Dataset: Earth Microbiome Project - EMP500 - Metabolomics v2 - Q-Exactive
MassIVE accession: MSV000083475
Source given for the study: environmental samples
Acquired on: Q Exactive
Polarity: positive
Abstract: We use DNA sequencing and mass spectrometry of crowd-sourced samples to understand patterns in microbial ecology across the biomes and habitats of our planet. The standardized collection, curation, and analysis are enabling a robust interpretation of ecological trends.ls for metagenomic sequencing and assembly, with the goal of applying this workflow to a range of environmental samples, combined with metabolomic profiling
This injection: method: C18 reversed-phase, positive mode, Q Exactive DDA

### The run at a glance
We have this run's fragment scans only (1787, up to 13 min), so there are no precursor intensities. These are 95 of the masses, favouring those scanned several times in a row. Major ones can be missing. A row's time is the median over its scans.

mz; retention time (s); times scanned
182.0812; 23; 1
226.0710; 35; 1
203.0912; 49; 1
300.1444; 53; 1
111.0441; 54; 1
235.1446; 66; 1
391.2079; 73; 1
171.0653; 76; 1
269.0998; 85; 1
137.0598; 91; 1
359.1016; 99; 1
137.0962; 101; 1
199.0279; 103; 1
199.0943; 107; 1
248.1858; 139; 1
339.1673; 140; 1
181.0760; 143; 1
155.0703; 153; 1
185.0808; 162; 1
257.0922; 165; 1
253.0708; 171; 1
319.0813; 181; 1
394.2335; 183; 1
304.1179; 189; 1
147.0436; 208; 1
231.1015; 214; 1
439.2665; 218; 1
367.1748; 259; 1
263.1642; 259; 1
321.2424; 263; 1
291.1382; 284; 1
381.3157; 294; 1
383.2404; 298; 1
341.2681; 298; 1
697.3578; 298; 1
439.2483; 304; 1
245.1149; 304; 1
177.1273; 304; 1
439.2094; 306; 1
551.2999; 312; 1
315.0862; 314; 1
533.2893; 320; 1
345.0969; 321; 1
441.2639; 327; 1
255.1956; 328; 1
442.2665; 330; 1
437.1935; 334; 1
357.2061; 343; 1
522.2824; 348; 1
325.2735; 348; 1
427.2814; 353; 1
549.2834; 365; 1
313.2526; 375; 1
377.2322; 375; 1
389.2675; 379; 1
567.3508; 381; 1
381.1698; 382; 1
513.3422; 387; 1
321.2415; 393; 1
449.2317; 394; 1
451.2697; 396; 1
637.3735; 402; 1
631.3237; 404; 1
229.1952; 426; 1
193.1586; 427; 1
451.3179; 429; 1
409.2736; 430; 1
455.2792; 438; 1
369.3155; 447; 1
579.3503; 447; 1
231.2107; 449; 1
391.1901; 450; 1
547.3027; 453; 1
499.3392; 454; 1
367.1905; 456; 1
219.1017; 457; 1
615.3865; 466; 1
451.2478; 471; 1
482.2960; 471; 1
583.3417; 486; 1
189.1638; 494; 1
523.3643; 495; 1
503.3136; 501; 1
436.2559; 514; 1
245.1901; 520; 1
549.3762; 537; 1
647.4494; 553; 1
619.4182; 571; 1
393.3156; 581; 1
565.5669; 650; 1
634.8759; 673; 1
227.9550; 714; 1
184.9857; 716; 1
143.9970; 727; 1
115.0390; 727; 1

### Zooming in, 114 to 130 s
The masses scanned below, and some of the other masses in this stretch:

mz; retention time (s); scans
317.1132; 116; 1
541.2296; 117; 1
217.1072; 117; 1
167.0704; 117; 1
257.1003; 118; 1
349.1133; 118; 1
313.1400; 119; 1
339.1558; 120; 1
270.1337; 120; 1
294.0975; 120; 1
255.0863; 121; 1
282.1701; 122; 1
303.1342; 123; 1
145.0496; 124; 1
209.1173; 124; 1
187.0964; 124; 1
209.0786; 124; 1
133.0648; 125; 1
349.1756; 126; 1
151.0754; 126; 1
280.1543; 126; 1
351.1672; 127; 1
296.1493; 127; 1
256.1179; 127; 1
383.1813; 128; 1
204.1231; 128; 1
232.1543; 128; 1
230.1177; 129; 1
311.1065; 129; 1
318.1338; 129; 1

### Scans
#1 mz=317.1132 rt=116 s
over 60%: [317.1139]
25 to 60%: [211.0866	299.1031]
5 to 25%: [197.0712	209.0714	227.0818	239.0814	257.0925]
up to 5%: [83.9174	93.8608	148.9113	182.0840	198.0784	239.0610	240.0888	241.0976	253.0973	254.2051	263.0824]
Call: C16H17N2O5+; most likely C16H16N2O5 as [M+H]+. No structure assigned. Class: Harmala alkaloids.
Peaks: 197.0712: C12H9N2O+; 209.0714: C13H9N2O+; 211.0866: C13H11N2O+; 227.0818: C13H11N2O2+; 239.0814: C14H11N2O2+; 241.0976: C14H13N2O2+; 253.0973: C15H13N2O2+; 257.0925: C14H13N2O3+; 263.0824: C16H11N2O2+; 299.1031: C16H15N2O4+; 317.1139: C16H17N2O5+ precursor

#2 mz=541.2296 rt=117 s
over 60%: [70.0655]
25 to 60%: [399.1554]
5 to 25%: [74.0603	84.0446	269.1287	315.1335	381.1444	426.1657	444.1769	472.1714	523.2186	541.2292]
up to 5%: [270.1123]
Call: C27H33N4O8+; most likely C27H32N4O8 as [M+H]+. No structure assigned. Class: Carboxylic acids and derivatives.
Peaks: 70.0655: C4H8N+; 74.0603: C3H8NO+; 84.0446: C4H6NO+; 269.1287: C16H17N2O2+; 270.1123: C16H16NO3+; 315.1335: C17H19N2O4+; 381.1444: C21H21N2O5+; 399.1554: C21H23N2O6+; 426.1657: C22H24N3O6+; 444.1769: C22H26N3O7+; 472.1714: C23H26N3O8+; 523.2186: C27H31N4O7+; 541.2292: C27H33N4O8+ precursor
Chance of each structure for C27H32N4O8 [M+H]+: CC(O)C1NC(=O)C(NC(=O)C2CCCN2)Cc2ccc(O)c(c2)Oc2ccc(cc2)CC(C(=O)O)NC1=O (in silico) 12%; none of these 88%

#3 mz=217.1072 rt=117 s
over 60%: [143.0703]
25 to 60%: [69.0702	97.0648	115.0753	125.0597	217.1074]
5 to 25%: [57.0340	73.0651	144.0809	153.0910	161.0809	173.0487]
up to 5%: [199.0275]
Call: C10H17O5+; most likely C10H16O5 as [M+H]+. No structure assigned.
Peaks: 57.0340: C3H5O+; 69.0702: C5H9+; 73.0651: C4H9O+; 97.0648: C6H9O+; 115.0753: C6H11O2+; 125.0597: C7H9O2+; 143.0703: C7H11O3+; 153.0910: C9H13O2+; 161.0809: C7H13O4+; 217.1074: C10H17O5+ precursor

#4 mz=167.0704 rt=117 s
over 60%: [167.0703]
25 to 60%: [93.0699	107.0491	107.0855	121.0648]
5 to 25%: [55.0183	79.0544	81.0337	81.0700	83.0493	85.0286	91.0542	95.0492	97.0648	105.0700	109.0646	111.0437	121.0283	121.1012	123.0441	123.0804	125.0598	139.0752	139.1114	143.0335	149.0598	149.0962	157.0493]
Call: Ion formula C9H11O3+; adduct and structure open.
Peaks: 55.0183: C3H3O+; 79.0544: C6H7+; 81.0337: C5H5O+; 81.0700: C6H9+; 83.0493: C5H7O+; 85.0286: C4H5O2+; 91.0542: C7H7+; 93.0699: C7H9+; 95.0492: C6H7O+; 97.0648: C6H9O+; 105.0700: C8H9+; 107.0491: C7H7O+; 109.0646: C7H9O+; 111.0437: C6H7O2+; 121.0283: C7H5O2+; 121.0648: C8H9O+; 123.0441: C7H7O2+; 123.0804: C8H11O+; 125.0598: C7H9O2+; 139.0752: C8H11O2+; 149.0598: C9H9O2+; 167.0703: C9H11O3+ precursor

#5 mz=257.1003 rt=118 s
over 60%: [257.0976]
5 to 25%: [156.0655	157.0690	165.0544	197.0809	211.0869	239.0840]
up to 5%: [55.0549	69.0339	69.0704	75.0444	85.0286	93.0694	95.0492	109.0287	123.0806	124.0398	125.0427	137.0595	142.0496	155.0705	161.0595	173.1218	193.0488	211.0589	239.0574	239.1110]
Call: Neutral losses: C2H6O to 211.0589. Low-mass fragments fit 155.0705 C8H11O3+, 124.0398 C6H6NO2+, 123.0806 C8H11O+, 109.0287 C6H5O2+, 95.0492 C6H7O+, 93.0694 C7H9+, 85.0286 C4H5O2+, 75.0444 C3H7O2+, 69.0704 C5H9+, 69.0339 C4H5O+. Formula: undetermined. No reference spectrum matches.

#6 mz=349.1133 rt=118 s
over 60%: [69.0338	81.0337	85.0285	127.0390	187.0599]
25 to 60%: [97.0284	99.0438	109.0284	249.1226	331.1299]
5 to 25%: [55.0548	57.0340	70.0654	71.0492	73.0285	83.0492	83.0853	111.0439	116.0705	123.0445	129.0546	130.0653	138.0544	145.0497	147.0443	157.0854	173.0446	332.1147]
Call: Neutral losses: C6H10O5 to 187.0599. Low-mass fragments fit 173.0446 C7H9O5+, 157.0854 C8H13O3+, 145.0497 C6H9O4+, 130.0653 C9H8N+, 129.0546 C6H9O3+, 127.0390 C6H7O3+, 123.0445 C7H7O2+, 116.0705 C5H10NO2+, 111.0439 C6H7O2+, 109.0284 C6H5O2+, 99.0438 C5H7O2+, 97.0284 C5H5O2+, 85.0285 C4H5O2+, 83.0853 C6H11+, 83.0492 C5H7O+, 81.0337 C5H5O+, 73.0285 C3H5O2+, 71.0492 C4H7O+, 70.0654 C4H8N+, 69.0338 C4H5O+, 57.0340 C3H5O+. Formula: undetermined. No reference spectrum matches.

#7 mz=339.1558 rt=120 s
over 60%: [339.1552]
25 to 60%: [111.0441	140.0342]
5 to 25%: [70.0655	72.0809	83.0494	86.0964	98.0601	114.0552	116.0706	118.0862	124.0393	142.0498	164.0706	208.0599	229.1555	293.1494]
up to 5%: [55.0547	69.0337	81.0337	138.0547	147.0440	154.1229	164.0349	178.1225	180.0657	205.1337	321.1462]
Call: Tentative composition C16H23N2O6+.
Peaks: 55.0547: C4H7+; 69.0337: C4H5O+; 70.0655: C4H8N+; 72.0809: C4H10N+; 81.0337: C5H5O+; 83.0494: C5H7O+; 86.0964: C5H12N+; 98.0601: C5H8NO+; 111.0441: C6H7O2+; 114.0552: C5H8NO2+; 116.0706: C5H10NO2+; 118.0862: C5H12NO2+; 124.0393: C6H6NO2+; 138.0547: C7H8NO2+; 140.0342: C6H6NO3+; 142.0498: C6H8NO3+; 147.0440: C9H7O2+; 154.1229: C9H16NO+; 164.0349: C8H6NO3+; 164.0706: C9H10NO2+; 178.1225: C11H16NO+; 180.0657: C9H10NO3+; 205.1337: C12H17N2O+; 208.0599: C10H10NO4+; 293.1494: C15H21N2O4+; 339.1552: C16H23N2O6+ precursor

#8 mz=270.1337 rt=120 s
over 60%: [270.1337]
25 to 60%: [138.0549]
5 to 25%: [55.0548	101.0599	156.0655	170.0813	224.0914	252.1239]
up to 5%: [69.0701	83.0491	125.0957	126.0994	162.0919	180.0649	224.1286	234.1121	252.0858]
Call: Ion formula C13H20NO5+; adduct and structure open.
Peaks: 55.0548: C4H7+; 69.0701: C5H9+; 83.0491: C5H7O+; 101.0599: C5H9O2+; 125.0957: C8H13O+; 138.0549: C7H8NO2+; 156.0655: C7H10NO3+; 162.0919: C10H12NO+; 170.0813: C8H12NO3+; 180.0649: C9H10NO3+; 224.0914: C11H14NO4+; 224.1286: C12H18NO3+; 234.1121: C13H16NO3+; 252.1239: C13H18NO4+; 270.1337: C13H20NO5+ precursor

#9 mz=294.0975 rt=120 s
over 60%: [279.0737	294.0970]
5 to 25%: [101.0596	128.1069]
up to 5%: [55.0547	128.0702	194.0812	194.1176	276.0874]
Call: Level 4: C14H15NO6 | [M+H]+.
Peaks: 55.0547: C4H7+; 101.0596: C5H9O2+; 128.0702: C6H10NO2+; 194.0812: C10H12NO3+; 194.1176: C11H16NO2+; 276.0874: C14H14NO5+; 279.0737: C13H13NO6+•; 294.0970: C14H16NO6+ precursor

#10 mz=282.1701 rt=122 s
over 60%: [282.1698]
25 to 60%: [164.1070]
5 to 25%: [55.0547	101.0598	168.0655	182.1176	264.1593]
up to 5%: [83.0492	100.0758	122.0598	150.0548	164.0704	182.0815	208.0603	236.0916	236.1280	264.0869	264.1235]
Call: Ion formula C15H24NO4+; adduct and structure open.
Peaks: 55.0547: C4H7+; 83.0492: C5H7O+; 100.0758: C5H10NO+; 101.0598: C5H9O2+; 122.0598: C7H8NO+; 150.0548: C8H8NO2+; 164.0704: C9H10NO2+; 164.1070: C10H14NO+; 168.0655: C8H10NO3+; 182.0815: C9H12NO3+; 182.1176: C10H16NO2+; 236.1280: C13H18NO3+; 264.1593: C15H22NO3+; 282.1698: C15H24NO4+ precursor

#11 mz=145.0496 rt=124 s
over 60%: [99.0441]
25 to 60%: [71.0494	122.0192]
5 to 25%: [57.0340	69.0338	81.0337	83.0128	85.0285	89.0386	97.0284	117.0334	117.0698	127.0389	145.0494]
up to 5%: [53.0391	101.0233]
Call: Ion formula C6H9O4+; adduct and structure open.
Peaks: 53.0391: C4H5+; 57.0340: C3H5O+; 69.0338: C4H5O+; 71.0494: C4H7O+; 81.0337: C5H5O+; 83.0128: C4H3O2+; 85.0285: C4H5O2+; 97.0284: C5H5O2+; 99.0441: C5H7O2+; 101.0233: C4H5O3+; 127.0389: C6H7O3+; 145.0494: C6H9O4+ precursor

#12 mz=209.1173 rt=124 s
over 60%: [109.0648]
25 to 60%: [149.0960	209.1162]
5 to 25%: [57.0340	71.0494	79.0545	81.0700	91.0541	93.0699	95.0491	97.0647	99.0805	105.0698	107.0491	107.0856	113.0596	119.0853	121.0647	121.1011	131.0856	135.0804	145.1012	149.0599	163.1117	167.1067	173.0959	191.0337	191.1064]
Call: Ion formula C12H17O3+; adduct and structure open.
Peaks: 57.0340: C3H5O+; 71.0494: C4H7O+; 79.0545: C6H7+; 81.0700: C6H9+; 91.0541: C7H7+; 93.0699: C7H9+; 95.0491: C6H7O+; 97.0647: C6H9O+; 99.0805: C6H11O+; 105.0698: C8H9+; 107.0491: C7H7O+; 107.0856: C8H11+; 109.0648: C7H9O+; 113.0596: C6H9O2+; 119.0853: C9H11+; 121.0647: C8H9O+; 131.0856: C10H11+; 135.0804: C9H11O+; 145.1012: C11H13+; 149.0599: C9H9O2+; 149.0960: C10H13O+; 163.1117: C11H15O+; 167.1067: C10H15O2+; 173.0959: C12H13O+; 191.1064: C12H15O2+; 209.1162: C12H17O3+ precursor

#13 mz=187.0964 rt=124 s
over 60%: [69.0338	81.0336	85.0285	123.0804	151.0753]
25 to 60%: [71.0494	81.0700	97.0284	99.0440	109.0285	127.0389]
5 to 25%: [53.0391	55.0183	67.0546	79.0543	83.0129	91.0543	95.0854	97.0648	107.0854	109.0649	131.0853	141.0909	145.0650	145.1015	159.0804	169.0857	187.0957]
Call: Ion formula C9H15O4+; adduct and structure open.
Peaks: 53.0391: C4H5+; 55.0183: C3H3O+; 67.0546: C5H7+; 69.0338: C4H5O+; 71.0494: C4H7O+; 79.0543: C6H7+; 81.0336: C5H5O+; 81.0700: C6H9+; 83.0129: C4H3O2+; 85.0285: C4H5O2+; 91.0543: C7H7+; 95.0854: C7H11+; 97.0284: C5H5O2+; 97.0648: C6H9O+; 99.0440: C5H7O2+; 107.0854: C8H11+; 109.0285: C6H5O2+; 109.0649: C7H9O+; 123.0804: C8H11O+; 127.0389: C6H7O3+; 141.0909: C8H13O2+; 151.0753: C9H11O2+; 169.0857: C9H13O3+; 187.0957: C9H15O4+ precursor

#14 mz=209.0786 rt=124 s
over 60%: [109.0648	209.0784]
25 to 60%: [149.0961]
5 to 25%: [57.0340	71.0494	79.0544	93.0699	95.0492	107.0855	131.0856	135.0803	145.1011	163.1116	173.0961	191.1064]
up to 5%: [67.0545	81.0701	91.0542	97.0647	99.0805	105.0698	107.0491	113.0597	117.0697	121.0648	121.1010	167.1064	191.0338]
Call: Ion formula C9H14NaO4+; adduct and structure open. This ion alone may not settle the call.
Peaks: 57.0340: C3H5O+; 67.0545: C5H7+; 71.0494: C4H7O+; 79.0544: C6H7+; 81.0701: C6H9+; 91.0542: C7H7+; 93.0699: C7H9+; 95.0492: C6H7O+; 97.0647: C6H9O+; 99.0805: C6H11O+; 105.0698: C8H9+; 107.0491: C7H7O+; 107.0855: C8H11+; 109.0648: C7H9O+; 113.0597: C6H9O2+; 117.0697: C9H9+; 121.0648: C8H9O+; 135.0803: C9H11O+; 209.0784: C9H14NaO4+ precursor

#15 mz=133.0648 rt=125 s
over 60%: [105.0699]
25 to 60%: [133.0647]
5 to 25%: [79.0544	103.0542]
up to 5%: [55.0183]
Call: C9H9O+; most likely C9H8O as [M+H]+. No structure assigned.
Peaks: 55.0183: C3H3O+; 79.0544: C6H7+; 103.0542: C8H7+; 105.0699: C8H9+; 133.0647: C9H9O+ precursor
Chance of each structure for C9H8O [M+H]+: 6-methyl-1-benzofuran, Cc1ccc2ccoc2c1 4%; 4-Methylbenzofuran, Cc1cccc2occc12 3%; 5-methyl-1-benzofuran, Cc1ccc2occc2c1 3%; none of these 90%

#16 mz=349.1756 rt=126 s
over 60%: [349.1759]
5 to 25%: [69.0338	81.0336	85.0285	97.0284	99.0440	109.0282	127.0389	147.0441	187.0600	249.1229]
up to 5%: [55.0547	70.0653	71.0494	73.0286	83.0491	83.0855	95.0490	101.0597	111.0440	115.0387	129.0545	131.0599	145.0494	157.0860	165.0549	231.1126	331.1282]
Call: Tentative composition C18H25N2O5+.
Peaks: 55.0547: C4H7+; 69.0338: C4H5O+; 70.0653: C4H8N+; 71.0494: C4H7O+; 73.0286: C3H5O2+; 81.0336: C5H5O+; 83.0491: C5H7O+; 83.0855: C6H11+; 85.0285: C4H5O2+; 95.0490: C6H7O+; 97.0284: C5H5O2+; 99.0440: C5H7O2+; 101.0597: C5H9O2+; 109.0282: C6H5O2+; 111.0440: C6H7O2+; 115.0387: C5H7O3+; 127.0389: C6H7O3+; 129.0545: C6H9O3+; 131.0599: C8H7N2+; 145.0494: C6H9O4+; 147.0441: C9H7O2+; 157.0860: C8H13O3+; 165.0549: C9H9O3+; 187.0600: C8H11O5+; 231.1126: C13H15N2O2+; 249.1229: C13H17N2O3+; 349.1759: C18H25N2O5+ precursor

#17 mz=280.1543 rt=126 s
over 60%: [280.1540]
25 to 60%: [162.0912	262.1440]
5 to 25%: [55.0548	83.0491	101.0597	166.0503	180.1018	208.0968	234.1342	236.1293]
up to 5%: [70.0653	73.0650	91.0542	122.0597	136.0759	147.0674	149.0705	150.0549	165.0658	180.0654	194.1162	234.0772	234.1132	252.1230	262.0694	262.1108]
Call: Ion formula C15H22NO4+; adduct and structure open.
Peaks: 55.0548: C4H7+; 70.0653: C4H8N+; 73.0650: C4H9O+; 83.0491: C5H7O+; 91.0542: C7H7+; 101.0597: C5H9O2+; 122.0597: C7H8NO+; 136.0759: C8H10NO+; 150.0549: C8H8NO2+; 162.0912: C10H12NO+; 166.0503: C8H8NO3+; 180.0654: C9H10NO3+; 180.1018: C10H14NO2+; 208.0968: C11H14NO3+; 234.1132: C13H16NO3+; 252.1230: C13H18NO4+; 262.1440: C15H20NO3+; 280.1540: C15H22NO4+ precursor

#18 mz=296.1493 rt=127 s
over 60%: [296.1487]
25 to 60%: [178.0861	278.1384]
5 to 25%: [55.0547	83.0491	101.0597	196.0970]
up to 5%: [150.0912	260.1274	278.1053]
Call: Ion formula C15H22NO5+; adduct and structure open.
Peaks: 55.0547: C4H7+; 83.0491: C5H7O+; 101.0597: C5H9O2+; 150.0912: C9H12NO+; 178.0861: C10H12NO2+; 196.0970: C10H14NO3+; 260.1274: C15H18NO3+; 278.1384: C15H20NO4+; 296.1487: C15H22NO5+ precursor

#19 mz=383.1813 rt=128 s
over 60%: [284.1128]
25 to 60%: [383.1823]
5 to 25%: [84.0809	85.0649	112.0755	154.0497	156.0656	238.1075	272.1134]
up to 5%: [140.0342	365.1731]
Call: C18H27N2O7+ fits the precursor's mass; [M+H]+ of C18H26N2O7. Structure not assigned.
Peaks: 84.0809: C5H10N+; 85.0649: C5H9O+; 112.0755: C6H10NO+; 140.0342: C6H6NO3+; 154.0497: C7H8NO3+; 156.0656: C7H10NO3+; 238.1075: C12H16NO4+; 272.1134: C12H18NO6+; 284.1128: C13H18NO6+; 383.1823: C18H27N2O7+ precursor

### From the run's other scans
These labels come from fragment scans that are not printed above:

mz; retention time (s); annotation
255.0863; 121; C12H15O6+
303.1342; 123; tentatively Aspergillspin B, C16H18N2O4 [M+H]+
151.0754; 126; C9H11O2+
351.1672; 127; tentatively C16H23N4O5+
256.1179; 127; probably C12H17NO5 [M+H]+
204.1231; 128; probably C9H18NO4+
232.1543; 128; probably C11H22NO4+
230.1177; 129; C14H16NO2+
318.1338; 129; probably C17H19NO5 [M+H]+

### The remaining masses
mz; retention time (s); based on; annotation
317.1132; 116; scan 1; probably C16H16N2O5 [M+H]+
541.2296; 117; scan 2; probably C27H32N4O8 [M+H]+
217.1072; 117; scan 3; probably C10H16O5 [M+H]+
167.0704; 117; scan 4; C9H11O3+
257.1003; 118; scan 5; unassigned
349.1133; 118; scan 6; unassigned
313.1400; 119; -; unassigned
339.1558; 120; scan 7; tentatively C16H23N2O6+
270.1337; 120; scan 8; C13H20NO5+
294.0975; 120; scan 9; probably C14H15NO6 [M+H]+
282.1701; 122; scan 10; C15H24NO4+
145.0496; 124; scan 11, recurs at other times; C6H9O4+ (perhaps background, or a peak's tail)
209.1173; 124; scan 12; C12H17O3+
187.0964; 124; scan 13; C9H15O4+
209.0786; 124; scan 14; probably C9H14NaO4+
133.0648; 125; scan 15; probably C9H8O [M+H]+
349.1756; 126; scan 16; tentatively C18H25N2O5+
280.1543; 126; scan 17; C15H22NO4+
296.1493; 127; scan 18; C15H22NO5+
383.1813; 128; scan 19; probably C18H26N2O7 [M+H]+
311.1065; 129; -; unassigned